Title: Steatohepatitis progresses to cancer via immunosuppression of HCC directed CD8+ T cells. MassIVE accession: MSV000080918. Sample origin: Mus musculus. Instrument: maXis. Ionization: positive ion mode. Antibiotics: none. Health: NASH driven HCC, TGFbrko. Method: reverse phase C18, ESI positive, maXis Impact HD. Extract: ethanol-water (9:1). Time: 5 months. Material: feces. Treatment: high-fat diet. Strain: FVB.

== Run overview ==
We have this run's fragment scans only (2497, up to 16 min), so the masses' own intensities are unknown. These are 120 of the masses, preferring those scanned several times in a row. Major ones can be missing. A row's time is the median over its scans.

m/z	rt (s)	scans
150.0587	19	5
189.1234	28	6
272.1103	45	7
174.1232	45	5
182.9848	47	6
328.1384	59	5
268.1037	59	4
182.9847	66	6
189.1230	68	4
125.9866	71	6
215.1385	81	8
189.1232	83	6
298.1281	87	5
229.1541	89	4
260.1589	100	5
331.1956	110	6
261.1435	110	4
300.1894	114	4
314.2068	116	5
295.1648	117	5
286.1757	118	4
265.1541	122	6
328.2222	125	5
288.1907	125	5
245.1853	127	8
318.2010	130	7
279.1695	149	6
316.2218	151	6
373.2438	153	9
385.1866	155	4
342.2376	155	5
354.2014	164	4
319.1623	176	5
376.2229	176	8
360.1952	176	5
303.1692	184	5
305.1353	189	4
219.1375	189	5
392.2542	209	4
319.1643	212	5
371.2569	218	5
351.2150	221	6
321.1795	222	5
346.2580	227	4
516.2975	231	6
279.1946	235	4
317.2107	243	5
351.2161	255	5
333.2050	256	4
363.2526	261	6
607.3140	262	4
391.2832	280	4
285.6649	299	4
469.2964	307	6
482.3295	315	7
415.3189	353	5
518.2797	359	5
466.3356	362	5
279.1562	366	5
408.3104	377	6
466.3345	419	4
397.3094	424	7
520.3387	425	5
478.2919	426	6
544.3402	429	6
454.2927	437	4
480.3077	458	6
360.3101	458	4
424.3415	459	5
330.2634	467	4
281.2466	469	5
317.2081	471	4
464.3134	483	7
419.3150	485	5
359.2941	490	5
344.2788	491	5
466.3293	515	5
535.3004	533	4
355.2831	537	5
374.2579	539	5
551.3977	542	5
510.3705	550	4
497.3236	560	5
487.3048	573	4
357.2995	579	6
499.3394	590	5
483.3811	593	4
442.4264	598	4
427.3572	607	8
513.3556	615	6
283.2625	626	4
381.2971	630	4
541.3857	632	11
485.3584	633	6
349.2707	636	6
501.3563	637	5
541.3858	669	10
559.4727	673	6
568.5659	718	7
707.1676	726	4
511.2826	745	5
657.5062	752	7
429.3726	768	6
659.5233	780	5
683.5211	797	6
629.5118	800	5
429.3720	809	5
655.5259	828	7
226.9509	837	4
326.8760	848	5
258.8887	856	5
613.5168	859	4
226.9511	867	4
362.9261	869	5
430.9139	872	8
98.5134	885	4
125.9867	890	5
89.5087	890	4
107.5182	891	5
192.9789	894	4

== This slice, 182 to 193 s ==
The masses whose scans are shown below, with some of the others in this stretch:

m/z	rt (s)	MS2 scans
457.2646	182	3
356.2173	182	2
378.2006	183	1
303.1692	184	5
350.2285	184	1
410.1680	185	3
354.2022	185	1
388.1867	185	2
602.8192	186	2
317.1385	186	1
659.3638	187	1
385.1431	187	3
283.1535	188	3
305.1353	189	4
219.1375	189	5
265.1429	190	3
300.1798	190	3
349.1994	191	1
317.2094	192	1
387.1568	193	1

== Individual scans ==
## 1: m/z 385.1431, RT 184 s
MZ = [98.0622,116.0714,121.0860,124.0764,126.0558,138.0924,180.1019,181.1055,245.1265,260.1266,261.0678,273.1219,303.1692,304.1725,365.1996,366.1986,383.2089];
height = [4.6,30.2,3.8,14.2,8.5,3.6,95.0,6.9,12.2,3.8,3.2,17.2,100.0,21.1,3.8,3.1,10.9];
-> Small ions: 126.0558 C6H8NO2+, 124.0764 C7H10NO+, 116.0714 C5H10NO2+.

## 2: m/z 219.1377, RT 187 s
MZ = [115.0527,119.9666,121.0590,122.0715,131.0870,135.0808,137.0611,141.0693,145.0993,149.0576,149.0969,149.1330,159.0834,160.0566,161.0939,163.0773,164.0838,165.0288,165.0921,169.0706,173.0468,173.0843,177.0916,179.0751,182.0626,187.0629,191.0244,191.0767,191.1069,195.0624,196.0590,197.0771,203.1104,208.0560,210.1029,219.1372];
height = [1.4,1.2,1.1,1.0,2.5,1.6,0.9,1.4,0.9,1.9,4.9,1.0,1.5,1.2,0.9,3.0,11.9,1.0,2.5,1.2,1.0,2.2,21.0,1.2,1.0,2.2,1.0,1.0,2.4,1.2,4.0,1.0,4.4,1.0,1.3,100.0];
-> Composition C14H19O2+; not identified further. (p = 0.96).
Annotated peaks:
  135.0808 = C9H11O+ (C5H8O lost)
  141.0693 = C11H9+
  149.0969 = C10H13O+ (C4H6O lost)
  149.1330 = C11H17+ (C3H2O2 lost)
  164.0838 = C10H12O2+•
  165.0921 = C10H13O2+ (C4H6 lost)
  177.0916 = C11H13O2+ (C3H6 lost)
  191.1069 = C12H15O2+ (C2H4 lost)
  219.1372 = C14H19O2+ precursor

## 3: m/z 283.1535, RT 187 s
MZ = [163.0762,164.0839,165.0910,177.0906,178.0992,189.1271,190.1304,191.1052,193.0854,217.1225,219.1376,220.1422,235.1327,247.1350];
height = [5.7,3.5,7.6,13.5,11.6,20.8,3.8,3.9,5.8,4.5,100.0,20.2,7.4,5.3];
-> Likely formula C15H22O5 ([M+H]+, ion C15H23O5+). (p = 0.96).
Annotated peaks:
  163.0762 = C10H11O2+
  165.0910 = C10H13O2+
  177.0906 = C11H13O2+
  178.0992 = C11H14O2+•
  189.1271 = C13H17O+ (C2H6O4 lost)
  193.0854 = C11H13O3+ (C4H10O2 lost)
  217.1225 = C14H17O2+
  219.1376 = C14H19O2+ (CH2O2 + H2O lost)
  235.1327 = C14H19O3+ (CH4O2 lost)

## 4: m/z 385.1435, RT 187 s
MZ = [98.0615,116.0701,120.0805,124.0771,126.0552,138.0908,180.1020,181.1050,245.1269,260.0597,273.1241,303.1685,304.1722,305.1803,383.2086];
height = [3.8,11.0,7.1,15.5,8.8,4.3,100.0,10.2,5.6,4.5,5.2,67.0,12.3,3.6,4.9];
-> Small ions: 120.0805 C8H10N+, 116.0701 C5H10NO2+.

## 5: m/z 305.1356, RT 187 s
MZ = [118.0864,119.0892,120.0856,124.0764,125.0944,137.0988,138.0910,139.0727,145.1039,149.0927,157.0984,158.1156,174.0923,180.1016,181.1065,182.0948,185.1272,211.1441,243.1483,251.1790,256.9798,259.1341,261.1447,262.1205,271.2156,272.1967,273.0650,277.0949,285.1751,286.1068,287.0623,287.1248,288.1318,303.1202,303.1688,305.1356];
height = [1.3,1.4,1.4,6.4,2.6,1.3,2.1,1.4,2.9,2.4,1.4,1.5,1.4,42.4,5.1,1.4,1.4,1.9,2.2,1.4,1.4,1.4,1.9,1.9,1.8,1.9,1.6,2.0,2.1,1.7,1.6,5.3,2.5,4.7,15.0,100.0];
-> Comes out with scan 3, and together they fit one molecule, C15H22O5, as [M+H]+ there and [M+Na]+ here. From this scan alone: Precursor loses H2O to 287.1248. Small ions: 124.0764 C7H10NO+.

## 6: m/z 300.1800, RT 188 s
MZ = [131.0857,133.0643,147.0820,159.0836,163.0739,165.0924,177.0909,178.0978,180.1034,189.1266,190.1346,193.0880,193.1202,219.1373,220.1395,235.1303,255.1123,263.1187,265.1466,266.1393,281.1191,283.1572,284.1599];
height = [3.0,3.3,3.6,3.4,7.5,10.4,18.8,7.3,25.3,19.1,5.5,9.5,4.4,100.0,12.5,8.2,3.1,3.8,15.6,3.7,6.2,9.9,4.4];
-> Appears at about the same time as scan 3, and the two masses fit one molecule, C15H22O5, as [M+H]+ there and [M+NH4]+ here. So this ion is probably C15H26NO5+.
Annotated peaks:
  189.1266 = C13H17O+
  219.1373 = C14H19O2+

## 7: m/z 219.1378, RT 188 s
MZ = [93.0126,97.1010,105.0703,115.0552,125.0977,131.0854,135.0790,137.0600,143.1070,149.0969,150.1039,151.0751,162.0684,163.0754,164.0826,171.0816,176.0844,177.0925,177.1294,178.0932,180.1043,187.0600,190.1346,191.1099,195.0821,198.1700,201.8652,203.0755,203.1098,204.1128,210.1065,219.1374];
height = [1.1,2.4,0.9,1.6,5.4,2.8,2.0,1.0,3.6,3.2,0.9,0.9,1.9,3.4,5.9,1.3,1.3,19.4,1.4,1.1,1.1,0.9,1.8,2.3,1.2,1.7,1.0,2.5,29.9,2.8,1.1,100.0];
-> Ion formula probably C14H19O2+.

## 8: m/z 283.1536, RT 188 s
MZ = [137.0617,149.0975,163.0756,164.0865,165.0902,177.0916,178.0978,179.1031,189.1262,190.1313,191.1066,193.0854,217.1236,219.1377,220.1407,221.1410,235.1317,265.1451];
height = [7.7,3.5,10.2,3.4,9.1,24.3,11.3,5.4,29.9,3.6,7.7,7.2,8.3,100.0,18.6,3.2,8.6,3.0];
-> Likely formula C15H22O5 ([M+H]+, ion C15H23O5+). (p = 0.96).
Annotated peaks:
  163.0756 = C10H11O2+
  165.0902 = C10H13O2+
  177.0916 = C11H13O2+
  191.1066 = C12H15O2+ (C3H8O3 lost)
  193.0854 = C11H13O3+ (C4H10O2 lost)
  217.1236 = C14H17O2+
  219.1377 = C14H19O2+ (CH2O2 + H2O lost)
  235.1317 = C14H19O3+ (CH4O2 lost)

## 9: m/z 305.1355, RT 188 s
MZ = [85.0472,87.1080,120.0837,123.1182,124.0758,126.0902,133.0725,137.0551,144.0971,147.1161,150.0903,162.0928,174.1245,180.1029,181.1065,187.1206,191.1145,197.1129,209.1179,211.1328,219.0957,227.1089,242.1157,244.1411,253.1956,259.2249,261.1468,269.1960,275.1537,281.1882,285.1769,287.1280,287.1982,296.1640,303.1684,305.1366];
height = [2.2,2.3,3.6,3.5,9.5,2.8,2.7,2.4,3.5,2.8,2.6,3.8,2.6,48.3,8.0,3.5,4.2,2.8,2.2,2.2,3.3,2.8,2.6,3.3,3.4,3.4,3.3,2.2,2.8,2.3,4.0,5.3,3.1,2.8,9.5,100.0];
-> Appears at about the same time as scan 3, and the two masses fit one molecule, C15H22O5, as [M+H]+ there and [M+Na]+ here. That would make the ion C15H22NaO5+.

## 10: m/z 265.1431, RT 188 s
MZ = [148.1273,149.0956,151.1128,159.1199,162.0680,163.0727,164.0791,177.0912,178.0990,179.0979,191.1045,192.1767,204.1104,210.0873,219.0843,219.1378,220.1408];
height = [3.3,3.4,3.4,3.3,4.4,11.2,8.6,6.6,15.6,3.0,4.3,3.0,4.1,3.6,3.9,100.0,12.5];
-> Elutes with scan 3, and the two masses fit one molecule, C15H22O5, as [M+H]+ there and [M+H-H2O]+ here. So this ion is probably C15H21O4+.
Annotated peaks:
  177.0912 = C11H13O2+ (C4H8O2 lost)
  178.0990 = C11H14O2+•
  219.1378 = C14H19O2+ (CH2O2 lost)

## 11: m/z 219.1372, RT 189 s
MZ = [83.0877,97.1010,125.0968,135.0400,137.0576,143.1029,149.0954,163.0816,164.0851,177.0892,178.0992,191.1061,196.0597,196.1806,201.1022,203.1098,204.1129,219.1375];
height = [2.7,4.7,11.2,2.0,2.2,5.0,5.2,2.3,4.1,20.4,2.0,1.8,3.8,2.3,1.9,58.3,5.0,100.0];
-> Ion formula probably C14H19O2+.

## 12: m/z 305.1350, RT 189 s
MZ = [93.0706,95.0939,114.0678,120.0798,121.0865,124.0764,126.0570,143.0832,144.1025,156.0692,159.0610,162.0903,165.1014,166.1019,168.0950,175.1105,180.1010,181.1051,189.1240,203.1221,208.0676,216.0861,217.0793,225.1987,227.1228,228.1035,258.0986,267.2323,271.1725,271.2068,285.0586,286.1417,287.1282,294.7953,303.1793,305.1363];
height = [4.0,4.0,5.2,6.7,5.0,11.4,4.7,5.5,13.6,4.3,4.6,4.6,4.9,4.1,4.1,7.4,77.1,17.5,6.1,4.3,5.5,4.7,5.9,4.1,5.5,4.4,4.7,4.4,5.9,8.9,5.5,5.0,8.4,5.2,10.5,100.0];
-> Comes out with scan 3, and together they fit one molecule, C15H22O5, as [M+H]+ there and [M+Na]+ here. That would make the ion C15H22NaO5+.

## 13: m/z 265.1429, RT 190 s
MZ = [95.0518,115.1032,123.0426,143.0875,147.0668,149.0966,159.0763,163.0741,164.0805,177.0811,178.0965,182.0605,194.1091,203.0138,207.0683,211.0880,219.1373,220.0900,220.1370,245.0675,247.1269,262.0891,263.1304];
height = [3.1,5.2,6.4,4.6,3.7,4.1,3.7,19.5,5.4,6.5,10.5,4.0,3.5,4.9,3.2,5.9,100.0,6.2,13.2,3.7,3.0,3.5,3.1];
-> Elutes with scan 3, and the two masses fit one molecule, C15H22O5, as [M+H]+ there and [M+H-H2O]+ here. So this ion is probably C15H21O4+.
Annotated peaks:
  149.0966 = C10H13O+
  219.1373 = C14H19O2+ (CH2O2 lost)

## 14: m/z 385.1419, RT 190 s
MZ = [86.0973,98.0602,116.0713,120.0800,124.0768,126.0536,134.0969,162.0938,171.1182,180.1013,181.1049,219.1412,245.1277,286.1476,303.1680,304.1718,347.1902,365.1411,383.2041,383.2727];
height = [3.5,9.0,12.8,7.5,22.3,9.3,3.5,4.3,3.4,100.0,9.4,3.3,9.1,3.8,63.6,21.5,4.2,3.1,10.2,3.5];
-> Small ions: 124.0768 C7H10NO+, 116.0713 C5H10NO2+. Tentative formulas, best first: C17H25N2O6S+, score 0.11.

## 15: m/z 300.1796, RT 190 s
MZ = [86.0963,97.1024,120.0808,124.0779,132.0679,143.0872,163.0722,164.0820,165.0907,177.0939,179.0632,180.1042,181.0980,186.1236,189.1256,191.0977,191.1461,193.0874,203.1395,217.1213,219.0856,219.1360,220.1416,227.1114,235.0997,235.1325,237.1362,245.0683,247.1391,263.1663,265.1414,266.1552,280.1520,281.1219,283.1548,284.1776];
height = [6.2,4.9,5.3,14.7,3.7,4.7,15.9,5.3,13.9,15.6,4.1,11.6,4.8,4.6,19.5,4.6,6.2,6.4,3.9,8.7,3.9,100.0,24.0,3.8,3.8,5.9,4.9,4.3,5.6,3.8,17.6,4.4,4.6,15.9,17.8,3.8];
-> Elutes with scan 3, and together they fit one molecule, C15H22O5, as [M+H]+ there and [M+NH4]+ here. So this ion is probably C15H26NO5+.

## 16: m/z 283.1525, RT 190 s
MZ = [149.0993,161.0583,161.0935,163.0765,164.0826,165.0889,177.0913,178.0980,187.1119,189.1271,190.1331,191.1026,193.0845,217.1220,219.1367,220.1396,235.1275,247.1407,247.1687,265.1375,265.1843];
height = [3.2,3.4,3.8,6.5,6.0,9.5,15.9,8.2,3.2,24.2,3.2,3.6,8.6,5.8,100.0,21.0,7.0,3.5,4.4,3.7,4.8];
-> Ion formula probably C15H23O5+. This scan alone may not settle the call.

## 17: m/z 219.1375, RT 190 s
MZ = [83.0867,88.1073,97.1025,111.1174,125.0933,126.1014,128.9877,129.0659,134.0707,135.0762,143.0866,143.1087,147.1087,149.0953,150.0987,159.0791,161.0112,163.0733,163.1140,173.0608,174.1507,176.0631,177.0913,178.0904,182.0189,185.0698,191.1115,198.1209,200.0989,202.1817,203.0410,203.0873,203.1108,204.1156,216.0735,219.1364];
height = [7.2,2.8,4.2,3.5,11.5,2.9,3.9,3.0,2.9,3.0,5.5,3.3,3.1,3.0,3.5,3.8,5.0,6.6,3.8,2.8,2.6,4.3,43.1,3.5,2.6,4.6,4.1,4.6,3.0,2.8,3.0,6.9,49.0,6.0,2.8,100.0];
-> Precursor loses C3H6 to 177.0913. Small ions: 143.0866 C11H11+, 111.1174 C8H15+.

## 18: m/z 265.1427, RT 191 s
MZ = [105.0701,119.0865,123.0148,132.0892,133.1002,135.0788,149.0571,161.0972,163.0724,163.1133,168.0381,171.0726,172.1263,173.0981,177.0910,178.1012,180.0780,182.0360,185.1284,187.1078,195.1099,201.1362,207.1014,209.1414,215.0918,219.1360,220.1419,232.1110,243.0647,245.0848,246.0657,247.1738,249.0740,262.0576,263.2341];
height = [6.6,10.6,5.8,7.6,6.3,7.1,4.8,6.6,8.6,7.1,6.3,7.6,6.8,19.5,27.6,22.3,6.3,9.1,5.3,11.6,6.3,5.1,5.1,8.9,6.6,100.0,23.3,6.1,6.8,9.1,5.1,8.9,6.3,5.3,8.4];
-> Comes out with scan 3, and the two masses fit one molecule, C15H22O5, as [M+H]+ there and [M+H-H2O]+ here. That would make the ion C15H21O4+.

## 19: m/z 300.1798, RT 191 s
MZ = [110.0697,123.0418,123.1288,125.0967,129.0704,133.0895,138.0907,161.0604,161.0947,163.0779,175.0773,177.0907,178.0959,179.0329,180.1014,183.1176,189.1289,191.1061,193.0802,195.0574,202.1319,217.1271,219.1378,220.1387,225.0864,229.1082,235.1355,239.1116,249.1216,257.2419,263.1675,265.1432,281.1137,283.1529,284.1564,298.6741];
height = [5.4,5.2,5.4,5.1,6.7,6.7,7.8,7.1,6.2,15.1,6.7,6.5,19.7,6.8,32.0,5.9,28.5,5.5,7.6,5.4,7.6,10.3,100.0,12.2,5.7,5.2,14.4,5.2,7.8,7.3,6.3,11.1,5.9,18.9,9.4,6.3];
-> Elutes with scan 3, and the two masses fit one molecule, C15H22O5, as [M+H]+ there and [M+NH4]+ here. That would make the ion C15H26NO5+.
Annotated peaks:
  125.0967 = C8H13O+
  129.0704 = C10H9+
  138.0907 = C8H12NO+
  161.0604 = C10H9O2+
  180.1014 = C10H14NO2+
  183.1176 = C14H15+
  191.1061 = C12H15O2+
  219.1378 = C14H19O2+
  229.1082 = C11H17O5+ (C4H9N lost)
  265.1432 = C15H21O4+ (H2O + NH3 lost)
  283.1529 = C15H23O5+ (NH3 lost)

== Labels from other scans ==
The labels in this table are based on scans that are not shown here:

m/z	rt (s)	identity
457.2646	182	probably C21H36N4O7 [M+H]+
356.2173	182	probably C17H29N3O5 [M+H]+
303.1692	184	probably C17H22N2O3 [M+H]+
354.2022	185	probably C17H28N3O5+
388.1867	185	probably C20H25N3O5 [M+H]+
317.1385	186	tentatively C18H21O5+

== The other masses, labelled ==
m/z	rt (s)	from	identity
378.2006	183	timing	probably [M+Na]+ of the molecule that gives 356.2173 (C17H29N3O5)
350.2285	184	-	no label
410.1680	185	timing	probably [M+Na]+ of the molecule that gives 388.1867 (C20H25N3O5)
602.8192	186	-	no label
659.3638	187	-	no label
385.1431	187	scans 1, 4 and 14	no label
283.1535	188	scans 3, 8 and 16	probably C15H22O5 [M+H]+
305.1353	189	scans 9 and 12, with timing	probably [M+Na]+ of the molecule that gives 283.1535 (C15H22O5)
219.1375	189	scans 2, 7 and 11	C14H19O2+
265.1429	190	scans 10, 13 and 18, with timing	probably [M+H-H2O]+ of the molecule that gives 283.1535 (C15H22O5)
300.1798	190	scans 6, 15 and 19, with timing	probably [M+NH4]+ of the molecule that gives 283.1535 (C15H22O5)
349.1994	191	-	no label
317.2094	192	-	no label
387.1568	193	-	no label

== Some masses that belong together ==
- At 182 s, 2 masses probably come from one molecule, C17H29N3O5: 356.2173 [M+H]+ and 378.2006 [M+Na]+.
- At 185 s, 2 masses probably come from one molecule, C20H25N3O5: 388.1867 [M+H]+ and 410.1680 [M+Na]+.
- At 188 s, 4 masses probably come from one molecule, C15H22O5: 283.1535 [M+H]+, 305.1353 [M+Na]+, 300.1798 [M+NH4]+ and 265.1429 [M+H-H2O]+.